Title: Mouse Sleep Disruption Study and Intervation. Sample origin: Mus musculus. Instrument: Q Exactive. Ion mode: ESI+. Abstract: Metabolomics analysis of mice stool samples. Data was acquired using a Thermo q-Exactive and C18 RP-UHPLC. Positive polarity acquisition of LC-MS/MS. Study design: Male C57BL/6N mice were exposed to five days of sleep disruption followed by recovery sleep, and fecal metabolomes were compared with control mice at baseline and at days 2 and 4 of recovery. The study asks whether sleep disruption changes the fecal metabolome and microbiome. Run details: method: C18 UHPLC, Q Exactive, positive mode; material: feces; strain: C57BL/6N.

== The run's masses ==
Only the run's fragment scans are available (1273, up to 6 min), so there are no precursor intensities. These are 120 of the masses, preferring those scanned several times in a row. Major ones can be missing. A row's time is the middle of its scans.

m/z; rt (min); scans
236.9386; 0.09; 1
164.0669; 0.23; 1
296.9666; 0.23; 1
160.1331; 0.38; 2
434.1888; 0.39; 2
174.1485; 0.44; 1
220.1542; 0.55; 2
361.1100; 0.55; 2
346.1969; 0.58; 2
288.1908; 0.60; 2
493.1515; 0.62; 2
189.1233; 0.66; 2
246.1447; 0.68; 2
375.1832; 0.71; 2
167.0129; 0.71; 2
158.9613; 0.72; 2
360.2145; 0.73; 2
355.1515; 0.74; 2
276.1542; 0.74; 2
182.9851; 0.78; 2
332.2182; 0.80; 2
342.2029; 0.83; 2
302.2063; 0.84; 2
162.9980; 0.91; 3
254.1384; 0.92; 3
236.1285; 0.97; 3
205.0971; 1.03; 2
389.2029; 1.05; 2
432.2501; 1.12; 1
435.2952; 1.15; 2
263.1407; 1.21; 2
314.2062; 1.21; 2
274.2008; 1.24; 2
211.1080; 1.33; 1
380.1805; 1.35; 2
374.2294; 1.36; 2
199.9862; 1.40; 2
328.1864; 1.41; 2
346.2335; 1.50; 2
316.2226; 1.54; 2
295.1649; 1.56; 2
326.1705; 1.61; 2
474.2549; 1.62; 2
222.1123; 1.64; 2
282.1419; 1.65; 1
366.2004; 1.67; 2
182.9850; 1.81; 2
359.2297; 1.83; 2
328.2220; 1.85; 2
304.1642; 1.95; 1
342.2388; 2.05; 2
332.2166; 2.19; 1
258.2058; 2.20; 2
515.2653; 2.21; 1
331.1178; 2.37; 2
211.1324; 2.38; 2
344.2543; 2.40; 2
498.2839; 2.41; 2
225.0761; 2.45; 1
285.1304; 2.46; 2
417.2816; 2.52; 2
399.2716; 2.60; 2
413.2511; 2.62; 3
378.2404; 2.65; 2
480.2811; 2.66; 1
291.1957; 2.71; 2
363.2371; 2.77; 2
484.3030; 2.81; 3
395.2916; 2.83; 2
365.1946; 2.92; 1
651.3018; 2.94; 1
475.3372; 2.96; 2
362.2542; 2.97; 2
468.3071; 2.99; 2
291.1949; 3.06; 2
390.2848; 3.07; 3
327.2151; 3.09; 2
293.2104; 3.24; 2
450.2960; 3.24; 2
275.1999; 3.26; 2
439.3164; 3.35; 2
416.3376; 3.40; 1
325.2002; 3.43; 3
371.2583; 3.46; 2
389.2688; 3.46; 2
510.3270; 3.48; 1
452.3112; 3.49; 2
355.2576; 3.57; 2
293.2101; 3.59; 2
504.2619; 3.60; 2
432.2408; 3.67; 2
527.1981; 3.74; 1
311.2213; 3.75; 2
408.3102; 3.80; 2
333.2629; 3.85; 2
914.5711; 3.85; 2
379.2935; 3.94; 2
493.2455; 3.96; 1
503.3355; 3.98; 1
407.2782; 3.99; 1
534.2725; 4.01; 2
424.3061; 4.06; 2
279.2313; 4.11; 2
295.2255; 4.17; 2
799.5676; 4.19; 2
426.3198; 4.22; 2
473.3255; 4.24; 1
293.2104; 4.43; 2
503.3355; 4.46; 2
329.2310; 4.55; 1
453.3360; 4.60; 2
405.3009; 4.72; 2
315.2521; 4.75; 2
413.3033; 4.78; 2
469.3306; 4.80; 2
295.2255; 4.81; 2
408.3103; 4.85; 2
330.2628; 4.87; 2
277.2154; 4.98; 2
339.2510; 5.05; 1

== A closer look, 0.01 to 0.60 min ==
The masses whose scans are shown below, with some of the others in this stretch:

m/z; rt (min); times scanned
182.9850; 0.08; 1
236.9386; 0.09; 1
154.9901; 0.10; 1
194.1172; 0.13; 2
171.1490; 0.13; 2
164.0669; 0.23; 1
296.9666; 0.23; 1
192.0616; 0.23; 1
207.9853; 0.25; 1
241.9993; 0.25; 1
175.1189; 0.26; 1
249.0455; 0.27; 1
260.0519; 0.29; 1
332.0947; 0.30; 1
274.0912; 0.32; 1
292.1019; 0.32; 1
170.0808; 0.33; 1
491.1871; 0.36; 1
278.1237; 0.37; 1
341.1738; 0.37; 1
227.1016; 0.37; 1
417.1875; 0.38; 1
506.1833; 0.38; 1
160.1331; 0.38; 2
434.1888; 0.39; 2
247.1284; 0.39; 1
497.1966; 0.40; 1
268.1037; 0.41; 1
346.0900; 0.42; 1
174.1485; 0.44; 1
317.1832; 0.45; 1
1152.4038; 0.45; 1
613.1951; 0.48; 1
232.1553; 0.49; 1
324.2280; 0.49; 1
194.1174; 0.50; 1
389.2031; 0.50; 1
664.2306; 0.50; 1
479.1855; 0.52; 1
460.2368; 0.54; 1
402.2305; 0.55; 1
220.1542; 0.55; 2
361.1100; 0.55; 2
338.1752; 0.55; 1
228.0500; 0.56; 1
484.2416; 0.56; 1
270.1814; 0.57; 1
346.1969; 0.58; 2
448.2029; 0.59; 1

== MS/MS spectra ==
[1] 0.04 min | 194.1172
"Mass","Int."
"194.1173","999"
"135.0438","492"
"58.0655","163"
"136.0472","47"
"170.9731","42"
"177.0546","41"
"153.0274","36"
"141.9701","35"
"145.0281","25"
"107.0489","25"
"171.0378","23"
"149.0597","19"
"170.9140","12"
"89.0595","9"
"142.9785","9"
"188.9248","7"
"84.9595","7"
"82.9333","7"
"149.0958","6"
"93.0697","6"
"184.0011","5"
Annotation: C11H16NO2+; most likely C11H15NO2 as [M+H]+. No structure assigned. A better scan would help confirm this.
Structure candidates for C11H15NO2 [M+H]+, most likely first:
Butyl 4-aminobenzoate, CCCCOC(=O)c1ccc(N)cc1: 8%
CNC(C)Cc1cccc(C(=O)O)c1 (in silico): 5%
4-[2-(methylamino)propyl]benzoic acid, CNC(C)Cc1ccc(C(=O)O)cc1: 3%
not listed: 84%
Peak assignments:
m/z 58.0655 C3H8N+
m/z 107.0489 C7H7O+ (C4H9NO lost)
m/z 135.0438 C8H7O2+ (C3H9N lost)
m/z 194.1173 precursor

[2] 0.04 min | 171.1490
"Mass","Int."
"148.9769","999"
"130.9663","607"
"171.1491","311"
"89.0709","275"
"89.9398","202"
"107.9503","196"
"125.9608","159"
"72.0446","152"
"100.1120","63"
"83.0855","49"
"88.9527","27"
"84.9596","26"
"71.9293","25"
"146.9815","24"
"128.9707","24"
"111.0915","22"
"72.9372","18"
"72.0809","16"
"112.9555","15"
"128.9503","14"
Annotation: Tentative composition C9H19N2O+. Some main peaks are unassigned, so the spectrum may be mixed.

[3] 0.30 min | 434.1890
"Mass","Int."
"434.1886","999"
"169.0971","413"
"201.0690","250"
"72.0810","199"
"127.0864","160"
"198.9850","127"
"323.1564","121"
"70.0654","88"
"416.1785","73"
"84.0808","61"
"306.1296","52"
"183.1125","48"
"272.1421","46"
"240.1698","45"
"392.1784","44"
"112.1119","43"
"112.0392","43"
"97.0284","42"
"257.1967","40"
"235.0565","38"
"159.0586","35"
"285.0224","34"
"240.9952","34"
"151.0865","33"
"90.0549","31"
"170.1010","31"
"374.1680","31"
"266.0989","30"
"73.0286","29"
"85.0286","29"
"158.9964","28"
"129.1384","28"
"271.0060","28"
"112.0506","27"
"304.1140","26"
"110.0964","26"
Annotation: C17H32N5O4S2+; most likely C17H31N5O4S2 as [M+H]+. No structure assigned. Class: Carboxylic acids and derivatives.
Peak assignments:
m/z 70.0654 C4H8N+
m/z 72.0810 C4H10N+
m/z 73.0286 C3H5O2+
m/z 84.0808 C5H10N+
m/z 85.0286 C4H5O2+
m/z 90.0549 C3H8NO2+
m/z 97.0284 C5H5O2+
m/z 110.0964 C7H12N+
m/z 112.0392 C5H6NO2+
m/z 112.0506 C4H6N3O+
m/z 112.1119 C7H14N+
m/z 127.0864 C6H11N2O+
m/z 129.1384 C7H17N2+
m/z 151.0865 C8H11N2O+
m/z 159.0586 C6H11N2OS+
m/z 169.0971 C8H13N2O2+
m/z 183.1125 C9H15N2O2+
m/z 240.1698 C12H22N3O2+
m/z 257.1967 C12H25N4O2+
m/z 266.0989 C9H20N3O2S2+
m/z 272.1421 C12H22N3O2S+
m/z 304.1140 C12H22N3O2S2+
m/z 306.1296 C12H24N3O2S2+
m/z 323.1564 C12H27N4O2S2+
m/z 374.1680 C15H28N5O2S2+ (C2H4O2 lost)
m/z 392.1784 C15H30N5O3S2+ (C2H2O lost)
m/z 416.1785 C17H30N5O3S2+ (H2O lost)
m/z 434.1886 precursor

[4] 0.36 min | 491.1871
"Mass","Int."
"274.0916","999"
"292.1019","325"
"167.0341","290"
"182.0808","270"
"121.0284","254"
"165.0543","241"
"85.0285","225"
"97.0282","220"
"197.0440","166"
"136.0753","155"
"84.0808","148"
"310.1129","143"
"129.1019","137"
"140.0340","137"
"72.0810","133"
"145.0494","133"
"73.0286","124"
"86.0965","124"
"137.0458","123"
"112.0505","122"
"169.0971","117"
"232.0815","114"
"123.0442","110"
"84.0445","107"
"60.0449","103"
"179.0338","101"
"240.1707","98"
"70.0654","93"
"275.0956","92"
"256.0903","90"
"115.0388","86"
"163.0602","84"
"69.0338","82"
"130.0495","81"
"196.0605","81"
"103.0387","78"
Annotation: Small ions: 140.0340 C6H6NO3+, 130.0495 C5H8NO3+, 115.0388 C5H7O3+, 103.0387 C4H7O3+, 86.0965 C5H12N+, 85.0285 C4H5O2+, 84.0808 C5H10N+, 84.0445 C4H6NO+, 73.0286 C3H5O2+, 72.0810 C4H10N+, 70.0654 C4H8N+, 69.0338 C4H5O+, 60.0449 C2H6NO+. Tentative formulas, best first: C20H31N2O12+, score 0.34. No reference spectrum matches.

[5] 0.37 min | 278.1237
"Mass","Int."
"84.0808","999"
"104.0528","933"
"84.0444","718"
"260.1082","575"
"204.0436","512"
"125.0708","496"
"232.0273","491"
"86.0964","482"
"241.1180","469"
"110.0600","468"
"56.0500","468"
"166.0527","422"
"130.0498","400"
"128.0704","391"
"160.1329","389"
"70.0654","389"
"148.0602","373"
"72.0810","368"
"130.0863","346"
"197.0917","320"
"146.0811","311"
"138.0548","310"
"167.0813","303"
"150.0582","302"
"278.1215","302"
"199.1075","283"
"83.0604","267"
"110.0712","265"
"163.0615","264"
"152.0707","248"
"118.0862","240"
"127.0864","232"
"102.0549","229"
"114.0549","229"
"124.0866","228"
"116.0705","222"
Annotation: Mass differences fit C5H8O4 to 146.0811, C6H10O5 to 116.0705. Small ions: 146.0811 C6H12NO3+, 130.0498 C5H8NO3+, 118.0862 C5H12NO2+, 116.0705 C5H10NO2+, 114.0549 C5H8NO2+, 102.0549 C4H8NO2+, 86.0964 C5H12N+, 84.0808 C5H10N+, 84.0444 C4H6NO+, 83.0604 C4H7N2+, 72.0810 C4H10N+, 70.0654 C4H8N+, 56.0500 C3H6N+. Formula: undetermined. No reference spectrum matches.

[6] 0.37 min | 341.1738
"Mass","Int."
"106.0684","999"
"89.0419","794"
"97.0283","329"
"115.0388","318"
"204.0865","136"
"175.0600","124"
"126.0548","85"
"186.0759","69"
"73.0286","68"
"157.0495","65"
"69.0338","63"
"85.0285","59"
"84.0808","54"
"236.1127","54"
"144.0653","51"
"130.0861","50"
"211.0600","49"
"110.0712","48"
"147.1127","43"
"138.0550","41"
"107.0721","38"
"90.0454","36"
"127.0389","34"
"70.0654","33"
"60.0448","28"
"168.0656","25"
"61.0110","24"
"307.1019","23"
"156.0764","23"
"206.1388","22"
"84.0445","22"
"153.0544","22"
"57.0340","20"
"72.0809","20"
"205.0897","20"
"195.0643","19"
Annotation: Small ions: 115.0388 C5H7O3+, 85.0285 C4H5O2+, 84.0808 C5H10N+, 73.0286 C3H5O2+, 69.0338 C4H5O+. Formula: undetermined. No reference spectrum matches.

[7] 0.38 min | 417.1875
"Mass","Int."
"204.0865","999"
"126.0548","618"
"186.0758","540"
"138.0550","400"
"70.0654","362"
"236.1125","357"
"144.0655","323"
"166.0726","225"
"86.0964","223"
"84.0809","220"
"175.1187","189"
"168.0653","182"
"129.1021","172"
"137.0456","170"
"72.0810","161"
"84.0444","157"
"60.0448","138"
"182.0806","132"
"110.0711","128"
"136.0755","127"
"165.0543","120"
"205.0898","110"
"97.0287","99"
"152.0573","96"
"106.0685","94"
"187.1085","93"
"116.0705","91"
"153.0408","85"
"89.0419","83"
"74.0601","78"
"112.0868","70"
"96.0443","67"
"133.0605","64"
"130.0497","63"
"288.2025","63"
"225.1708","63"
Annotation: Small ions: 144.0655 C6H10NO3+, 130.0497 C5H8NO3+, 116.0705 C5H10NO2+, 97.0287 C5H5O2+, 86.0964 C5H12N+, 84.0809 C5H10N+, 84.0444 C4H6NO+, 74.0601 C3H8NO+, 72.0810 C4H10N+, 70.0654 C4H8N+, 60.0448 C2H6NO+. Formula: undetermined. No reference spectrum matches.

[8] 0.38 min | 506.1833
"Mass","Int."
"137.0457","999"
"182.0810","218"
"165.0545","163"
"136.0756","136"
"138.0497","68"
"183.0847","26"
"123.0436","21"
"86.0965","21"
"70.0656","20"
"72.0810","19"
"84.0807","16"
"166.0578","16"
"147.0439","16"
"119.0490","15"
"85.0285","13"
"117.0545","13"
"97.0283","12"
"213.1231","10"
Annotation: Composition C21H32NO13+; not identified further.

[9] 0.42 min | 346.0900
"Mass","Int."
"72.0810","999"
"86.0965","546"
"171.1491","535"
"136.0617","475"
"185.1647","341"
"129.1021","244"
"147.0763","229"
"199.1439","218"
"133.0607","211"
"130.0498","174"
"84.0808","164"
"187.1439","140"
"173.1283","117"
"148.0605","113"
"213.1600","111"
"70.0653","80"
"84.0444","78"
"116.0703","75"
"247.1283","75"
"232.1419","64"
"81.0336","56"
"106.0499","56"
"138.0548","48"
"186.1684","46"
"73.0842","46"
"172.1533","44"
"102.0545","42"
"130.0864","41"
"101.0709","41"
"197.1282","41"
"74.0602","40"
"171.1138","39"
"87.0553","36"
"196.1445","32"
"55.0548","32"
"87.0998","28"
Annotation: Small ions: 130.0498 C5H8NO3+, 116.0703 C5H10NO2+, 106.0499 C3H8NO3+, 86.0965 C5H12N+, 84.0808 C5H10N+, 84.0444 C4H6NO+, 72.0810 C4H10N+, 70.0653 C4H8N+. Formula: undetermined. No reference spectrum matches.

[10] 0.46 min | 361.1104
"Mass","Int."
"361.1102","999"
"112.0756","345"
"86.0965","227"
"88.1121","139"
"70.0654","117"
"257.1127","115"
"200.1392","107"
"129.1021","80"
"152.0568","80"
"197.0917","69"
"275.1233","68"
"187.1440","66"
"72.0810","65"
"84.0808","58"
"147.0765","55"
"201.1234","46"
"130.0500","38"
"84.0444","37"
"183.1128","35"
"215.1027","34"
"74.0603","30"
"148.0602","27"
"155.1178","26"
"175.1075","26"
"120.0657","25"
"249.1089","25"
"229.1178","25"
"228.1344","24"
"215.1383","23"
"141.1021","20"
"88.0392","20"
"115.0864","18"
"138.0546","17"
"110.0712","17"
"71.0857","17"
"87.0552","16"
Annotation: Small ions: 130.0500 C5H8NO3+, 120.0657 C4H10NO3+, 115.0864 C5H11N2O+, 88.1121 C5H14N+, 88.0392 C3H6NO2+, 86.0965 C5H12N+, 84.0808 C5H10N+, 84.0444 C4H6NO+, 74.0603 C3H8NO+, 72.0810 C4H10N+, 70.0654 C4H8N+. Formula: undetermined. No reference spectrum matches.

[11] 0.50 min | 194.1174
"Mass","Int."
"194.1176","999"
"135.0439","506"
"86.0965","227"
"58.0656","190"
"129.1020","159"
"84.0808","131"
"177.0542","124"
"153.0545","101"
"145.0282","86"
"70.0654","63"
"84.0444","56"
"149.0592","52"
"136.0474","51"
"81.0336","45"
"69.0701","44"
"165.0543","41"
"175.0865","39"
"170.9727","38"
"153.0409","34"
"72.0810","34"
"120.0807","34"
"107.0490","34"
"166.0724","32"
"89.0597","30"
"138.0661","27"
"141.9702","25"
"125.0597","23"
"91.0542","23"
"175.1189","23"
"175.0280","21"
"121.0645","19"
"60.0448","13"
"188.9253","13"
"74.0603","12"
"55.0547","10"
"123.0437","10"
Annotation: C11H16NO2+; most likely C11H15NO2 as [M+H]+. No structure assigned.
Peak assignments:
m/z 58.0656 C3H8N+
m/z 69.0701 C5H9+
m/z 70.0654 C4H8N+
m/z 72.0810 C4H10N+
m/z 81.0336 C5H5O+
m/z 84.0444 C4H6NO+
m/z 84.0808 C5H10N+
m/z 86.0965 C5H12N+
m/z 91.0542 C7H7+
m/z 107.0490 C7H7O+ (C4H9NO lost)
m/z 120.0807 C8H10N+ (C3H6O2 lost)
m/z 125.0597 C7H9O2+ (C4H7N lost)
m/z 135.0439 C8H7O2+ (C3H9N lost)
m/z 149.0592 C9H9O2+ (C2H7N lost)
m/z 194.1176 precursor

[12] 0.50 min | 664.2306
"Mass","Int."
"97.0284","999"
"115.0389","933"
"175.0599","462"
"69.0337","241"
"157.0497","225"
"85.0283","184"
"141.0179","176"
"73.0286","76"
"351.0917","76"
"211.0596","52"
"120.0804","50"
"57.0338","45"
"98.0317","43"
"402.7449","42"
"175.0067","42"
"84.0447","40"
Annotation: Small ions: 120.0804 C8H10N+, 115.0389 C5H7O3+, 85.0283 C4H5O2+, 73.0286 C3H5O2+. Formula: undetermined. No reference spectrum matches.

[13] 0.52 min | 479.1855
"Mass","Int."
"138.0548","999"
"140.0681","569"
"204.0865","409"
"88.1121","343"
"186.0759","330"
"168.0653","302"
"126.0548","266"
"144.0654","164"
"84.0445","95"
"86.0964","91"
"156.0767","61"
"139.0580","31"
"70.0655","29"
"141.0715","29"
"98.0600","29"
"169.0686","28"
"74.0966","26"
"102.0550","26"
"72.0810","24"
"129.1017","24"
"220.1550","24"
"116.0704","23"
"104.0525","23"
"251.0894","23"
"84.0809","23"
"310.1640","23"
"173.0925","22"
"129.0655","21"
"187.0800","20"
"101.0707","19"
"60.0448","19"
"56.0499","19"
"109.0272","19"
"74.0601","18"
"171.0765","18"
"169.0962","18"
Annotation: Likely (NAG)(NAM)-None, CC(=O)NC1C(OC2C(CO)OC(O)C(NC(C)=O)C2OC(C)C(=O)O)OC(CO)C(O)C1O or a close isomer (C19H32N2O13, [M+H-H2O]+). Class: Organooxygen compounds.
Structure candidates, most likely first:
(NAG)(NAM)-None, CC(=O)NC1C(OC2C(CO)OC(O)C(NC(C)=O)C2OC(C)C(=O)O)OC(CO)C(O)C1O as [M+H-H2O]+: 46%
(NAG)(anNAM)-None, CC(=O)NC1C(OC2C3COC(O3)C(NC(C)=O)C2OC(C)C(=O)O)OC(CO)C(O)C1O as [M+H]+: 7%
beta-MurNAc-(1->4)-GlcpNAc, CC(=O)NC1C(O)OC(CO)C(OC2OC(CO)C(O)C(OC(C)C(=O)O)C2NC(C)=O)C1O as [M+H-H2O]+: 7%
CC(=O)NC1C(OC(=O)C(C)OC2C(O)C(CO)OC(O)C2NC(C)=O)OC(CO)C(O)C1O as [M+H-H2O]+: 3%
not listed: 37%
Peak assignments:
m/z 84.0445 C4H6NO+
m/z 86.0964 C5H12N+
m/z 88.1121 C5H14N+
m/z 126.0548 C6H8NO2+
m/z 138.0548 C7H8NO2+
m/z 144.0654 C6H10NO3+
m/z 168.0653 C8H10NO3+
m/z 186.0759 C8H12NO4+
m/z 204.0865 C8H14NO5+

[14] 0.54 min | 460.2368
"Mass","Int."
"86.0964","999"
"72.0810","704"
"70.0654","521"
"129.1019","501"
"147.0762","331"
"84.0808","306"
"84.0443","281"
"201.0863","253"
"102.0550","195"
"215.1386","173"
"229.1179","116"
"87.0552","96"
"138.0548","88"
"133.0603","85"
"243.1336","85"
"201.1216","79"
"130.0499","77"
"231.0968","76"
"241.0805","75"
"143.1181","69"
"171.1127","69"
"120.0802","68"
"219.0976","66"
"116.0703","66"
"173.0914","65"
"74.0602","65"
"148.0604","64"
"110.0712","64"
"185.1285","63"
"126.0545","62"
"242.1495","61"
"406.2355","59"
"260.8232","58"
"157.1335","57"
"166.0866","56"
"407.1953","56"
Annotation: C19H34N5O8+; most likely C19H33N5O8 as [M+H]+. No structure assigned.
Peak assignments:
m/z 70.0654 C4H8N+
m/z 72.0810 C4H10N+
m/z 74.0602 C3H8NO+
m/z 84.0443 C4H6NO+
m/z 84.0808 C5H10N+
m/z 86.0964 C5H12N+
m/z 87.0552 C3H7N2O+
m/z 102.0550 C4H8NO2+
m/z 110.0712 C5H8N3+
m/z 116.0703 C5H10NO2+
m/z 120.0802 C8H10N+
m/z 126.0545 C6H8NO2+
m/z 129.1019 C6H13N2O+
m/z 130.0499 C5H8NO3+
m/z 133.0603 C4H9N2O3+
m/z 138.0548 C7H8NO2+
m/z 143.1181 C7H15N2O+
m/z 147.0762 C5H11N2O3+
m/z 148.0604 C5H10NO4+
m/z 157.1335 C8H17N2O+
m/z 166.0866 C9H12NO2+
m/z 171.1127 C8H15N2O2+
m/z 173.0914 C7H13N2O3+
m/z 185.1285 C9H17N2O2+
m/z 201.0863 C8H13N2O4+
m/z 215.1386 C10H19N2O3+
m/z 219.0976 C8H15N2O5+
m/z 229.1179 C10H17N2O4+
m/z 231.0968 C9H15N2O5+
m/z 242.1495 C11H20N3O3+
m/z 243.1336 C11H19N2O4+

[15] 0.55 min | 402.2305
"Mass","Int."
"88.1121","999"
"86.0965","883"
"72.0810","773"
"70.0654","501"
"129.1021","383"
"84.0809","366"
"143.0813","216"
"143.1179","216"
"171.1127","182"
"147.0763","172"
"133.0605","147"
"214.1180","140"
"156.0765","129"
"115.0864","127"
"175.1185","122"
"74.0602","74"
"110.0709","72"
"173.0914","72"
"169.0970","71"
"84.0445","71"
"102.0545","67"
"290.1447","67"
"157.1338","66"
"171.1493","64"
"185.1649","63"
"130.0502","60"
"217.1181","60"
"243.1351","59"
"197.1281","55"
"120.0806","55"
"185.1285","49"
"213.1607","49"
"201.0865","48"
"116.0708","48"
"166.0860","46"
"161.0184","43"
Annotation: Small ions: 173.0914 C7H13N2O3+, 157.1338 C8H17N2O+, 143.0813 C6H11N2O2+, 130.0502 C5H8NO3+, 120.0806 C8H10N+, 115.0864 C5H11N2O+, 110.0709 C5H8N3+, 102.0545 C4H8NO2+, 88.1121 C5H14N+, 86.0965 C5H12N+, 84.0809 C5H10N+, 84.0445 C4H6NO+, 74.0602 C3H8NO+, 72.0810 C4H10N+, 70.0654 C4H8N+. Formula: undetermined. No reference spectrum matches.

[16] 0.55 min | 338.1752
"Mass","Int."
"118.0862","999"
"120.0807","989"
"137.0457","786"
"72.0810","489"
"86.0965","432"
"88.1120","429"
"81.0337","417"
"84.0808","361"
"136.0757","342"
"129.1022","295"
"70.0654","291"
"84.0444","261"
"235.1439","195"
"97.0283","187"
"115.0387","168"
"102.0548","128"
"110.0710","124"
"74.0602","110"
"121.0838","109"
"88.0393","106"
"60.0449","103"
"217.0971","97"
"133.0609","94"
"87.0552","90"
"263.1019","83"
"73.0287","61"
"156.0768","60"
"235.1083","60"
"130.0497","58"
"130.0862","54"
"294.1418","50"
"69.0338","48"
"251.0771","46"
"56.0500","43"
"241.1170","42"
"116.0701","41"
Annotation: Small ions: 130.0497 C5H8NO3+, 120.0807 C8H10N+, 118.0862 C5H12NO2+, 115.0387 C5H7O3+, 102.0548 C4H8NO2+, 88.1120 C5H14N+, 88.0393 C3H6NO2+, 87.0552 C3H7N2O+, 86.0965 C5H12N+, 84.0808 C5H10N+, 84.0444 C4H6NO+, 74.0602 C3H8NO+, 73.0287 C3H5O2+, 72.0810 C4H10N+, 70.0654 C4H8N+, 60.0449 C2H6NO+. Formula: undetermined. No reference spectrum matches.

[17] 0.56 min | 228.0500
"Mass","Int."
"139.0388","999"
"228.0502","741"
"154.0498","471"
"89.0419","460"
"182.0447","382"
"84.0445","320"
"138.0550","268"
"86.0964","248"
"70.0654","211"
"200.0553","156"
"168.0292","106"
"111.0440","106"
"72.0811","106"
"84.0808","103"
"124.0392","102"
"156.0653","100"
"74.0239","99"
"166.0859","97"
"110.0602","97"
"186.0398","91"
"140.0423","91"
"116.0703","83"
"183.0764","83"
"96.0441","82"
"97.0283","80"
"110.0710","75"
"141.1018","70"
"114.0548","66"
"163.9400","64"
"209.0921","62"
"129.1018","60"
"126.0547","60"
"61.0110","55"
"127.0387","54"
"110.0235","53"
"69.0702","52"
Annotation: C9H10NO6+; most likely C9H9NO6 as [M+H]+. No structure assigned.
Peak assignments:
m/z 74.0239 C2H4NO2+
m/z 84.0445 C4H6NO+
m/z 96.0441 C5H6NO+
m/z 97.0283 C5H5O2+
m/z 110.0235 C5H4NO2+
m/z 110.0602 C6H8NO+
m/z 111.0440 C6H7O2+
m/z 114.0548 C5H8NO2+
m/z 124.0392 C6H6NO2+
m/z 126.0547 C6H8NO2+
m/z 127.0387 C6H7O3+
m/z 138.0550 C7H8NO2+ (C2H2O4 lost)
m/z 139.0388 C7H7O3+ (C2H3NO3 lost)
m/z 154.0498 C7H8NO3+ (C2H2O3 lost)
m/z 156.0653 C7H10NO3+ (C2O3 lost)
m/z 168.0292 C7H6NO4+ (C2H4O2 lost)
m/z 182.0447 C8H8NO4+ (CH2O2 lost)
m/z 186.0398 C7H8NO5+ (C2H2O lost)
m/z 200.0553 C8H10NO5+ (CO lost)
m/z 228.0502 precursor

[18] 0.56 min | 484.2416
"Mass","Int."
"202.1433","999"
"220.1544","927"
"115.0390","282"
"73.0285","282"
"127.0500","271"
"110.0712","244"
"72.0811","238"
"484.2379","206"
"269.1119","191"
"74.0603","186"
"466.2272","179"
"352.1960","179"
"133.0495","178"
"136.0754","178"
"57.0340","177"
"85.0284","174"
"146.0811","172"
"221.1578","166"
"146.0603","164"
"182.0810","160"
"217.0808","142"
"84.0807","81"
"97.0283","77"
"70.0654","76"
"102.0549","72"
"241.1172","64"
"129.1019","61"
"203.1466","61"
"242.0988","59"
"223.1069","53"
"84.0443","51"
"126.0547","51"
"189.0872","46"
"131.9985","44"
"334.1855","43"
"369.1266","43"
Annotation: Small ions: 146.0811 C6H12NO3+, 127.0500 C5H7N2O2+, 115.0390 C5H7O3+, 102.0549 C4H8NO2+, 85.0284 C4H5O2+, 84.0807 C5H10N+, 84.0443 C4H6NO+, 74.0603 C3H8NO+, 73.0285 C3H5O2+, 72.0811 C4H10N+, 70.0654 C4H8N+, 57.0340 C3H5O+. Formula: undetermined. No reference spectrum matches.

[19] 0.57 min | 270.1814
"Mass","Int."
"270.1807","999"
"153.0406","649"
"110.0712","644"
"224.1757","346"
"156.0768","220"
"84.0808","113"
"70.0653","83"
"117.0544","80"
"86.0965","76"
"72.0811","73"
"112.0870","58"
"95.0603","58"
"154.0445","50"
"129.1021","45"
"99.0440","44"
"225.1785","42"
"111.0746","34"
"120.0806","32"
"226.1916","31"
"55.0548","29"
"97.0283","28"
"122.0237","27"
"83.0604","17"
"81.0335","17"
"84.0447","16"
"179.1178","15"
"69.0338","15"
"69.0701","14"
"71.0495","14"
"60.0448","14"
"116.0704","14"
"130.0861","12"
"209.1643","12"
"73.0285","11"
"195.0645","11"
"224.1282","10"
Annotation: Tentative composition C13H24N3O3+.
Peak assignments:
m/z 55.0548 C4H7+
m/z 70.0653 C4H8N+
m/z 72.0811 C4H10N+
m/z 84.0808 C5H10N+
m/z 86.0965 C5H12N+
m/z 95.0603 C5H7N2+
m/z 97.0283 C5H5O2+
m/z 99.0440 C5H7O2+
m/z 110.0712 C5H8N3+
m/z 112.0870 C5H10N3+
m/z 117.0544 C5H9O3+
m/z 120.0806 C8H10N+
m/z 122.0237 C6H4NO2+
m/z 129.1021 C6H13N2O+
m/z 156.0768 C6H10N3O2+
m/z 224.1757 C12H22N3O+ (CH2O2 lost)
m/z 226.1916 C12H24N3O+ (CO2 lost)
m/z 270.1807 precursor

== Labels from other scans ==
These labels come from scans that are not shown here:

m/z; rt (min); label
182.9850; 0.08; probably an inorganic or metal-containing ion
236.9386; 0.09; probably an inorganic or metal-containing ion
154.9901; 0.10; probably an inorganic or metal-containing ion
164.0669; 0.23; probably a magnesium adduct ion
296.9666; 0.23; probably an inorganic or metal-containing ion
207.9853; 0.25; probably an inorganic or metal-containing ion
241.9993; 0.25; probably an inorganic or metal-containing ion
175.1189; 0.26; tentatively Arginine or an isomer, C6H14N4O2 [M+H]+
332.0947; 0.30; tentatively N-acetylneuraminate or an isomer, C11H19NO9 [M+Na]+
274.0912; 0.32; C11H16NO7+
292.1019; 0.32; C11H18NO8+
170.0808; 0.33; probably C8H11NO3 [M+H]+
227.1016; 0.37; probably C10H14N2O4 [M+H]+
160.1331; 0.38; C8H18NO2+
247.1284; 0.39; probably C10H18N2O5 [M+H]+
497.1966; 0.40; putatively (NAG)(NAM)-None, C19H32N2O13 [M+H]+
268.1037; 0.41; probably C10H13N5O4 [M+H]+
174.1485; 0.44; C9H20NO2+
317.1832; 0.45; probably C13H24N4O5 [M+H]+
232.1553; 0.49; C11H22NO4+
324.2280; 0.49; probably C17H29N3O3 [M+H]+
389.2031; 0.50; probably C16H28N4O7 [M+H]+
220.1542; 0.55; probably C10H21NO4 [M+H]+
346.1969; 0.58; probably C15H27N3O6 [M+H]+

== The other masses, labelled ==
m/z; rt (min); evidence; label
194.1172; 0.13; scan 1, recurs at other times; probably C11H15NO2 [M+H]+ (perhaps background, or a peak's tail)
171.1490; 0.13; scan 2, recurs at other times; tentatively C9H19N2O+ (the spectrum may be mixed) (perhaps background, or a peak's tail)
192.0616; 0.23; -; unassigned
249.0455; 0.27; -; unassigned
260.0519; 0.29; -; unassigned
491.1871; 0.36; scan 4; unassigned
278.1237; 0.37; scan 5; unassigned
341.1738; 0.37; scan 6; unassigned
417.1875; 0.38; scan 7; unassigned
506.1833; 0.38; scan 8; probably C21H32NO13+
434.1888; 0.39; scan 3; probably C17H31N5O4S2 [M+H]+
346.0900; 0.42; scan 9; unassigned
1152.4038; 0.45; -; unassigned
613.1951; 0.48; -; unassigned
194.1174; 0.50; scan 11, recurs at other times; probably C11H15NO2 [M+H]+ (perhaps background, or a peak's tail)
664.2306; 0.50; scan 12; unassigned
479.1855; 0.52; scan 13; likely (NAG)(NAM)-None or an isomer, C19H32N2O13 [M+H-H2O]+
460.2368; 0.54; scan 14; probably C19H33N5O8 [M+H]+
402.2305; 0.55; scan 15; unassigned
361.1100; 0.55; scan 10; unassigned
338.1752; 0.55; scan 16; unassigned
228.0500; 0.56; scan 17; probably C9H9NO6 [M+H]+
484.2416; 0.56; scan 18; unassigned
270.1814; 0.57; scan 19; tentatively C13H24N3O3+
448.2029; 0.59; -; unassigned